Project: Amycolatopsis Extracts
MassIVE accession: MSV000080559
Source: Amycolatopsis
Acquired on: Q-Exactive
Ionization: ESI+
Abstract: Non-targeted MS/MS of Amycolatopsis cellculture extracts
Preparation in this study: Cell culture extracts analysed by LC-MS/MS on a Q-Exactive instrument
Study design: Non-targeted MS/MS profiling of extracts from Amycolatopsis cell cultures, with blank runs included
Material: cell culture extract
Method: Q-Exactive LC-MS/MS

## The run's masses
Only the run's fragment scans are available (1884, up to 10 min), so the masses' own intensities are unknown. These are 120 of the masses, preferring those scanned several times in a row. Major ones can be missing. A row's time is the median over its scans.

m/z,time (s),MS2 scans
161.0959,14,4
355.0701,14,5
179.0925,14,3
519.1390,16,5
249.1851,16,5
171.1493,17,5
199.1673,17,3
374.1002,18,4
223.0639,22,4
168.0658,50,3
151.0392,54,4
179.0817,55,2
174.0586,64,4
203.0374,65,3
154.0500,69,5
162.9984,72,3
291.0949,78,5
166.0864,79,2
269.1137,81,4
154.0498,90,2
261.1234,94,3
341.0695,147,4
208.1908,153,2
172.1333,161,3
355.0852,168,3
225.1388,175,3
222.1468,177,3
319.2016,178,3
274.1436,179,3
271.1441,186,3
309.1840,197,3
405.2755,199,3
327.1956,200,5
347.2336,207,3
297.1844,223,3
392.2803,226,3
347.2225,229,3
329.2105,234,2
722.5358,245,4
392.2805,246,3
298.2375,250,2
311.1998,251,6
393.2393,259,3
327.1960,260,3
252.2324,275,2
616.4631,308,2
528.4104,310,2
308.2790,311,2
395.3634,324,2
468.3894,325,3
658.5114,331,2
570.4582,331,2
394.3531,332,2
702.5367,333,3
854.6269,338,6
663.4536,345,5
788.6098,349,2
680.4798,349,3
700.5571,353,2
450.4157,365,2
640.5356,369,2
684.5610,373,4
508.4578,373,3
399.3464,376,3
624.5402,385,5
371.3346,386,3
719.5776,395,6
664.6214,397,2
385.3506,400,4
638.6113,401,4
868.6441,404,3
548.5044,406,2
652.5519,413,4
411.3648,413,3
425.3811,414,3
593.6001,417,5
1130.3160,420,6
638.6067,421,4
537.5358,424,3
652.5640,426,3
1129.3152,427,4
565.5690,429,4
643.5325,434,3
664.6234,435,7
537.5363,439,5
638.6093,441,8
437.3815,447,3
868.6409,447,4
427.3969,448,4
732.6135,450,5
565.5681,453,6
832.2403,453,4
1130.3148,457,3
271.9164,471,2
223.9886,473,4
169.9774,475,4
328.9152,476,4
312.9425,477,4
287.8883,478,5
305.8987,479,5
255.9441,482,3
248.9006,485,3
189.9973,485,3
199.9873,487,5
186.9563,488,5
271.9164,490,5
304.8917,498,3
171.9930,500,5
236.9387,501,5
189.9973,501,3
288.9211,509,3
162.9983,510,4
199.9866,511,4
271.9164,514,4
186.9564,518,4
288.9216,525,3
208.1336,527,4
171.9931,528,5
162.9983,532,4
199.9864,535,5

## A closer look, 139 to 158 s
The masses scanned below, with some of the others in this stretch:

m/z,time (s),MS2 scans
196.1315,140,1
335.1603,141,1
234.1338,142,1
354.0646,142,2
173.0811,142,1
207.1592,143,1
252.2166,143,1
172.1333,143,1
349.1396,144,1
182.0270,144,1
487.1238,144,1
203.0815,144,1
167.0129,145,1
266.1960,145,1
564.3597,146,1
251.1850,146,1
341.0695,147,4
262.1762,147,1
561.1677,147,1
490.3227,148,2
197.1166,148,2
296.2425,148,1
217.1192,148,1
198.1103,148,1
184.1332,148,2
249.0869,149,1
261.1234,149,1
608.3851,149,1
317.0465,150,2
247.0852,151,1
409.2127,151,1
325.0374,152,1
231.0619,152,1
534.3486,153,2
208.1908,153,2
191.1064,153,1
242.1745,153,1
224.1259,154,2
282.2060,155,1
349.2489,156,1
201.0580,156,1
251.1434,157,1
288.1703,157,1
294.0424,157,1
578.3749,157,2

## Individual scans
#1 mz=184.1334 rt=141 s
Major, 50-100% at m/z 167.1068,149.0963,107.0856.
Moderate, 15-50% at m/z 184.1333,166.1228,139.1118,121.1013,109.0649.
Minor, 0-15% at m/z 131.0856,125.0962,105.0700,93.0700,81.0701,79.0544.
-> The ion is C10H18NO2+. Estimated probability 1.00.
Peak formulas, by exact mass:
- m/z 79.0544 C6H7+
- m/z 81.0701 C6H9+
- m/z 93.0700 C7H9+ loss of C3H9NO2
- m/z 105.0700 C8H9+
- m/z 107.0856 C8H11+ loss of C2H7NO2
- m/z 109.0649 C7H9O+ loss of C3H9NO
- m/z 121.1013 C9H13+ loss of CH5NO2
- m/z 125.0962 C8H13O+ loss of C2H5NO
- m/z 131.0856 C10H11+ loss of 2 H2O + NH3
- m/z 139.1118 C9H15O+ loss of CH3NO
- m/z 149.0963 C10H13O+ loss of H2O + NH3
- m/z 166.1228 C10H16NO+ loss of H2O
- m/z 167.1068 C10H15O2+ loss of NH3
- m/z 184.1333 C10H18NO2+ precursor

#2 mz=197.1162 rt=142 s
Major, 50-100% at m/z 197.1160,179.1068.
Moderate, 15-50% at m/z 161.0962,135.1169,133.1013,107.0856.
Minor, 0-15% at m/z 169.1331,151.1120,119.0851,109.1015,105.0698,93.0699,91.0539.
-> Level 2: Loliolide | C11H16O3 | [M+H]+ | CC1(C)CC(O)CC2(C)OC(=O)C=C12.
Peak formulas, by exact mass:
- m/z 91.0539 C7H7+
- m/z 93.0699 C7H9+
- m/z 105.0698 C8H9+ loss of C3H8O3
- m/z 107.0856 C8H11+ loss of C3H6O3
- m/z 109.1015 C8H13+ loss of C3H4O3
- m/z 119.0851 C9H11+ loss of C2H6O3
- m/z 133.1013 C10H13+ loss of CH2O2 + H2O
- m/z 135.1169 C10H15+ loss of CH2O3
- m/z 151.1120 C10H15O+ loss of CH2O2
- m/z 161.0962 C11H13O+ loss of 2 H2O
- m/z 179.1068 C11H15O2+ loss of H2O
- m/z 197.1160 C11H17O3+ precursor

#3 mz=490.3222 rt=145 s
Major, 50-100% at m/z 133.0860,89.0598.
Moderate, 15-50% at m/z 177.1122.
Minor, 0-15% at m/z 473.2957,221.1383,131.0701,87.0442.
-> Likely COCCOCCOCCOCCOCCOCCOCCOCCOCCOCCO (C21H44O11, [M+NH4]+). Estimated probability 0.71. Class: Organooxygen compounds.
Structure candidates for C21H44O11 [M+NH4]+, most likely first:
- COCCOCCOCCOCCOCCOCCOCCOCCOCCOCCO, p=0.71
- other, p=0.29
Peak formulas, by exact mass:
- m/z 87.0442 C4H7O2+
- m/z 89.0598 C4H9O2+
- m/z 131.0701 C6H11O3+
- m/z 133.0860 C6H13O3+
- m/z 177.1122 C8H17O4+
- m/z 221.1383 C10H21O5+
- m/z 473.2957 C21H45O11+ loss of NH3

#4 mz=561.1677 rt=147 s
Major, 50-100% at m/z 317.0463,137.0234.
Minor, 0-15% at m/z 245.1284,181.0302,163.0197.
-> Tentative formulas, best first: C28H30N2NaO7S+ 0.08. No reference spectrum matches.

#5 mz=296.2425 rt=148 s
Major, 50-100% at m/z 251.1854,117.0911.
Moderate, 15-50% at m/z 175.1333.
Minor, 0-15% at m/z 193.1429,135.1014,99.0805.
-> [M+NH4]+ of C14H30O5; best candidate, uncertain: CCOCC(C)OCC(C)OCC(C)OCC(C)O. Estimated probability 0.62.
Structure candidates for C14H30O5 [M+NH4]+, most likely first:
- CCOCC(C)OCC(C)OCC(C)OCC(C)O, p=0.62
- 2-[2-[2-(2-ethoxypropoxy)propoxy]propoxy]propan-1-ol, CCOC(C)COC(C)COC(C)COC(C)CO, p=0.06
- other, p=0.32
Peak formulas, by exact mass:
- m/z 99.0805 C6H11O+
- m/z 117.0911 C6H13O2+
- m/z 135.1014 C6H15O3+
- m/z 193.1429 C9H21O4+
- m/z 251.1854 C12H27O5+ loss of C2H7N

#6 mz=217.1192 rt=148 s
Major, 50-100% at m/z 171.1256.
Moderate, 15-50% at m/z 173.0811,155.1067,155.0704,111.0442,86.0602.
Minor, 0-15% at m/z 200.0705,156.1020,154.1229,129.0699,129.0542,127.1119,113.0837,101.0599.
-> Best ion formula, uncertain: C9H17N2O4+. Estimated probability 0.58.
Peak formulas, by exact mass:
- m/z 86.0602 C4H8NO+
- m/z 101.0599 C5H9O2+
- m/z 111.0442 C6H7O2+
- m/z 127.1119 C8H15O+ loss of CH2N2O3
- m/z 129.0542 C6H9O3+ loss of C3H8N2O
- m/z 155.0704 C8H11O3+ loss of CH6N2O
- m/z 156.1020 C8H14NO2+ loss of CH3NO2
- m/z 173.0811 C8H13O4+ loss of CH4N2

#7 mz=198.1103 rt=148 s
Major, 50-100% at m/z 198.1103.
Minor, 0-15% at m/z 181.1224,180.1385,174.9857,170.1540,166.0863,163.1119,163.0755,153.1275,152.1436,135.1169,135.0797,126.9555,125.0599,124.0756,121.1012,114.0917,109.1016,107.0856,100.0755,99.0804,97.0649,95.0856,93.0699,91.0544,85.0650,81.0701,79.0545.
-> No confident formula. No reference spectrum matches.

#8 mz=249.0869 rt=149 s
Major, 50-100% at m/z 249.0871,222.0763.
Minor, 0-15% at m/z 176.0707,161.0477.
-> Best ion formula, uncertain: C12H13N2O4+. Estimated probability 0.84.
Structure candidates for C12H12N2O4 [M+H]+, most likely first:
- COC(=O)c1cc2c(c(OC)c1)OC(C#N)CN2, p=0.14
- other, p=0.86
Peak formulas, by exact mass:
- m/z 176.0707 C10H10NO2+ loss of C2H3NO2
- m/z 222.0763 C11H12NO4+ loss of HCN
- m/z 249.0871 C12H13N2O4+ precursor

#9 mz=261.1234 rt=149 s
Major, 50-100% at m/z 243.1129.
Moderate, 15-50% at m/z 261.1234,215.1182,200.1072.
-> Ion C14H17N2O3+, likely [M+H]+ of C14H16N2O3; structure open. Estimated probability 0.71.
Peak formulas, by exact mass:
- m/z 200.1072 C13H14NO+ loss of CH3NO2
- m/z 215.1182 C13H15N2O+ loss of CH2O2
- m/z 243.1129 C14H15N2O2+ loss of H2O
- m/z 261.1234 C14H17N2O3+ precursor

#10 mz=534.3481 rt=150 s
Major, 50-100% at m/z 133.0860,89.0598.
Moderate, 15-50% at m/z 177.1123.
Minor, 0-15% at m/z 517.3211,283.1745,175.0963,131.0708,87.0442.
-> Ion C23H52NO12+, likely [M+NH4]+ of C23H48O12; structure open. Estimated probability 0.99. Class: Organooxygen compounds.
Peak formulas, by exact mass:
- m/z 87.0442 C4H7O2+
- m/z 89.0598 C4H9O2+
- m/z 131.0708 C6H11O3+
- m/z 133.0860 C6H13O3+
- m/z 175.0963 C8H15O4+
- m/z 177.1123 C8H17O4+
- m/z 283.1745 C12H27O7+
- m/z 517.3211 C23H49O12+ loss of NH3

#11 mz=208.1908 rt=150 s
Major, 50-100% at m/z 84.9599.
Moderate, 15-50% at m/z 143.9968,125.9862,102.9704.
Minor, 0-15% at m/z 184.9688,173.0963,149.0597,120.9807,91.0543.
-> Best ion formula, uncertain: C10H26NO3+. This spectrum alone may not be enough to confirm it. Some main peaks are unassigned, so the spectrum may be mixed.

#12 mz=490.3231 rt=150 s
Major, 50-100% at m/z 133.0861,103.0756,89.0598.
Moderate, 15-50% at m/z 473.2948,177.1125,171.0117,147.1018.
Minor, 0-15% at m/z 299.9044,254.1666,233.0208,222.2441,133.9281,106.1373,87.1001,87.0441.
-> Likely COCCOCCOCCOCCOCCOCCOCCOCCOCCOCCO (C21H44O11, [M+NH4]+). Estimated probability 0.74.
Structure candidates for C21H44O11 [M+NH4]+, most likely first:
- COCCOCCOCCOCCOCCOCCOCCOCCOCCOCCO, p=0.74
- other, p=0.26
Peak formulas, by exact mass:
- m/z 87.0441 C4H7O2+
- m/z 89.0598 C4H9O2+
- m/z 103.0756 C5H11O2+ (*CCOCCOC)
- m/z 133.0861 C6H13O3+
- m/z 147.1018 C7H15O3+ (*CCOCCOCCOC)
- m/z 177.1125 C8H17O4+
- m/z 473.2948 C21H45O11+ loss of NH3

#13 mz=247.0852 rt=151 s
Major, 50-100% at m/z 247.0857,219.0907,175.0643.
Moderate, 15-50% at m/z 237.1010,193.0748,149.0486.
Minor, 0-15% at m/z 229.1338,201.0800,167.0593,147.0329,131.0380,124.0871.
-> Probably not a sample metabolite as such: calcium adduct ion, CaC9H19O5+. Estimated probability 0.96.

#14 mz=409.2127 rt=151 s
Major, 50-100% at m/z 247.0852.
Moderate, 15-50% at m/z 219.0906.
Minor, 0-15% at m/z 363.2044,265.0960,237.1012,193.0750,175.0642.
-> Reads as metal adduct ion. Estimated probability 0.62.

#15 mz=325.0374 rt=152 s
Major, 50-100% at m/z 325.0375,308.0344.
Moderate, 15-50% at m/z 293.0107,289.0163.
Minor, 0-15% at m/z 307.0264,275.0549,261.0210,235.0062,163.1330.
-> Mass differences fit CH4O to 293.0107, 2 H2O to 289.0163. Tentative formulas, best first: C14H13O7S+ 0.81. If right, neutral C14H12O7S, [M+H]+. Under C14H13O7S+: assigned ions: 307.0264 C14H11O6S+, 293.0107 C13H9O6S+, 289.0163 C14H9O5S+, 275.0549 C14H11O6+, 261.0210 C13H9O4S+, 235.0062 C11H7O4S+. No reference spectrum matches.

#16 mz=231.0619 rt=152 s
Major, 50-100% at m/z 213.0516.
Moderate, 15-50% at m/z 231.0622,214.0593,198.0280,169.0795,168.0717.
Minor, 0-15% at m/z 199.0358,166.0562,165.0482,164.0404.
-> Ion C9H15N2OS2+, likely [M+H]+ of C9H14N2OS2; structure open. Estimated probability 0.98.
Peak formulas, by exact mass:
- m/z 165.0482 C8H9N2S+
- m/z 168.0717 C8H12N2S+•
- m/z 169.0795 C8H13N2S+ loss of CH2OS
- m/z 198.0280 C8H10N2S2+•
- m/z 199.0358 C8H11N2S2+ loss of CH4O
- m/z 213.0516 C9H13N2S2+ loss of H2O
- m/z 214.0593 C9H14N2S2+•
- m/z 231.0622 C9H15N2OS2+ precursor

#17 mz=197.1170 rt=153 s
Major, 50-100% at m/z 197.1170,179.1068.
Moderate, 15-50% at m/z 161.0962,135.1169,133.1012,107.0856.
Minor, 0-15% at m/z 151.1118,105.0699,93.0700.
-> C11H16O3, seen as [M+H]+. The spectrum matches Loliolide, CC1(C)CC(O)CC2(C)OC(=O)C=C12 (MSI level 2).
Peak formulas, by exact mass:
- m/z 93.0700 C7H9+
- m/z 105.0699 C8H9+ loss of C3H8O3
- m/z 107.0856 C8H11+ loss of C3H6O3
- m/z 133.1012 C10H13+ loss of CH2O2 + H2O
- m/z 135.1169 C10H15+ loss of CH2O3
- m/z 151.1118 C10H15O+ loss of CH2O2
- m/z 161.0962 C11H13O+ loss of 2 H2O
- m/z 179.1068 C11H15O2+ loss of H2O
- m/z 197.1170 C11H17O3+ precursor

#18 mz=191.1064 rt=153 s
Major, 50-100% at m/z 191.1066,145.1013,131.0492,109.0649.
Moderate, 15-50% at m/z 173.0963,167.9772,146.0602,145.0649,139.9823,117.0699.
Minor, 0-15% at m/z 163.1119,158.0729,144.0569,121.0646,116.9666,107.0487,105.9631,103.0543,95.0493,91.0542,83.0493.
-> The ion is C12H15O2+. Estimated probability 0.99.
Peak formulas, by exact mass:
- m/z 83.0493 C5H7O+
- m/z 91.0542 C7H7+
- m/z 95.0493 C6H7O+ loss of C6H8O
- m/z 103.0543 C8H7+ loss of C4H8O2
- m/z 107.0487 C7H7O+ loss of C5H8O
- m/z 109.0649 C7H9O+ loss of C5H6O
- m/z 117.0699 C9H9+ loss of C3H6O2
- m/z 121.0646 C8H9O+ loss of C4H6O
- m/z 131.0492 C9H7O+ loss of C3H8O
- m/z 144.0569 C10H8O+•
- m/z 145.0649 C10H9O+ loss of C2H6O
- m/z 145.1013 C11H13+ loss of CH2O2
- m/z 163.1119 C11H15O+ loss of CO
- m/z 173.0963 C12H13O+ loss of H2O
- m/z 191.1066 C12H15O2+ precursor

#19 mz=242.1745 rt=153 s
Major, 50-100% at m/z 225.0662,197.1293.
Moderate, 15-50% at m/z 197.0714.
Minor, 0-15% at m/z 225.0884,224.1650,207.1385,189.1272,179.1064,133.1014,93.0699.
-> By mass alone: 93.0699 C7H9+. No confident formula. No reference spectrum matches.

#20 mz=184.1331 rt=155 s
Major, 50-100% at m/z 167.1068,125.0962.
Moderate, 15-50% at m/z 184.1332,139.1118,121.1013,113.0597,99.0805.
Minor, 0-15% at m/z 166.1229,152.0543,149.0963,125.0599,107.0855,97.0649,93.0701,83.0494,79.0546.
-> Ion C10H18NO2+, likely [M+H]+ of C10H17NO2; structure open. Estimated probability 0.87.
Peak formulas, by exact mass:
- m/z 79.0546 C6H7+
- m/z 83.0494 C5H7O+
- m/z 93.0701 C7H9+ loss of C3H9NO2
- m/z 97.0649 C6H9O+ loss of C4H9NO
- m/z 99.0805 C6H11O+ loss of C4H7NO
- m/z 107.0855 C8H11+ loss of C2H7NO2
- m/z 113.0597 C6H9O2+ loss of C4H9N
- m/z 121.1013 C9H13+ loss of CH5NO2
- m/z 125.0599 C7H9O2+ loss of C3H9N
- m/z 125.0962 C8H13O+ loss of C2H5NO
- m/z 139.1118 C9H15O+ loss of CH3NO
- m/z 149.0963 C10H13O+ loss of H2O + NH3
- m/z 166.1229 C10H16NO+ loss of H2O
- m/z 167.1068 C10H15O2+ loss of NH3
- m/z 184.1332 C10H18NO2+ precursor

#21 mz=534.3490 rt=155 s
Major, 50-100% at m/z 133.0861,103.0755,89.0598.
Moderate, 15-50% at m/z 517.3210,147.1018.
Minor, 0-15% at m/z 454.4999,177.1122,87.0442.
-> Likely COCCOCCOCCOCCOCCOCCOCCOCCOCCOCCOCCO (C23H48O12, [M+NH4]+). Estimated probability 0.77.
Structure candidates for C23H48O12 [M+NH4]+, most likely first:
- COCCOCCOCCOCCOCCOCCOCCOCCOCCOCCOCCO, p=0.77
- other, p=0.23
Peak formulas, by exact mass:
- m/z 87.0442 C4H7O2+
- m/z 89.0598 C4H9O2+
- m/z 103.0755 C5H11O2+ (*CCOCCOC)
- m/z 133.0861 C6H13O3+
- m/z 147.1018 C7H15O3+ (*CCOCCOCCOC)
- m/z 177.1122 C8H17O4+
- m/z 517.3210 C23H49O12+ loss of NH3

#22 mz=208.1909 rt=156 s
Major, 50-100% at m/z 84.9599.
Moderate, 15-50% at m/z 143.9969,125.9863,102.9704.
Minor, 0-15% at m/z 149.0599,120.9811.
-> Best ion formula, uncertain: C10H26NO3+. This spectrum alone may not be enough to confirm it. Some main peaks are unassigned, so the spectrum may be mixed.

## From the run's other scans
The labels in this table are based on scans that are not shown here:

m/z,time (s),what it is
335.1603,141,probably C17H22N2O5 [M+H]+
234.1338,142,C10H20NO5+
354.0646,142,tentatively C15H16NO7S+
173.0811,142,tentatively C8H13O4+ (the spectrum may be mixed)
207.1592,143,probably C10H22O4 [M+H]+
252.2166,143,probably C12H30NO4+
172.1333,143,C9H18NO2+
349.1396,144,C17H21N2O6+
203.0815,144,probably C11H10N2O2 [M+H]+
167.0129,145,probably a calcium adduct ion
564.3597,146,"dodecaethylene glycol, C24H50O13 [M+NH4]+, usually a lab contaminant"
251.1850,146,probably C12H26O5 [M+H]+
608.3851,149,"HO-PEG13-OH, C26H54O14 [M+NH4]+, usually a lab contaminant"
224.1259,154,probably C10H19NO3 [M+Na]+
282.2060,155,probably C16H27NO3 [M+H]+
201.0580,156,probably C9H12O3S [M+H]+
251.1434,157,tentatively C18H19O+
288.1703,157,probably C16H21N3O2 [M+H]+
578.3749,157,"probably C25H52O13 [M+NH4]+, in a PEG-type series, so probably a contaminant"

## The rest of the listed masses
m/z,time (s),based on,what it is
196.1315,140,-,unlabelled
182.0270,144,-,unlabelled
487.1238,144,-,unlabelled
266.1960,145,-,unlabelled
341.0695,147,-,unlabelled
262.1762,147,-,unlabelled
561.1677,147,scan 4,unlabelled
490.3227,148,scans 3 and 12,"likely COCCOCCOCCOCCOCCOCCOCCOCCOCCOCCO, C21H44O11 [M+NH4]+, usually a lab contaminant"
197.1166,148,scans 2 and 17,"putatively Loliolide, C11H16O3 [M+H]+"
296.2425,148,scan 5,"tentatively CCOCC(C)OCC(C)OCC(C)OCC(C)O, C14H30O5 [M+NH4]+, usually a lab contaminant"
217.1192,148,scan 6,tentatively C9H17N2O4+
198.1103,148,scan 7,unlabelled
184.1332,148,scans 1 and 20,probably C10H17NO2 [M+H]+
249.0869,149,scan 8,tentatively C12H13N2O4+
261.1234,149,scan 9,probably C14H16N2O3 [M+H]+
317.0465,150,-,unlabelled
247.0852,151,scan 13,probably a calcium adduct ion
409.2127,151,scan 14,probably a metal adduct ion
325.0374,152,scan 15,unlabelled
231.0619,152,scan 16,probably C9H14N2OS2 [M+H]+
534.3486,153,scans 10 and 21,"likely COCCOCCOCCOCCOCCOCCOCCOCCOCCOCCOCCO, C23H48O12 [M+NH4]+, usually a lab contaminant"
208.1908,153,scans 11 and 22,tentatively C10H26NO3+ (the spectrum may be mixed)
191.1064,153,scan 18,C12H15O2+
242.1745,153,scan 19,unlabelled
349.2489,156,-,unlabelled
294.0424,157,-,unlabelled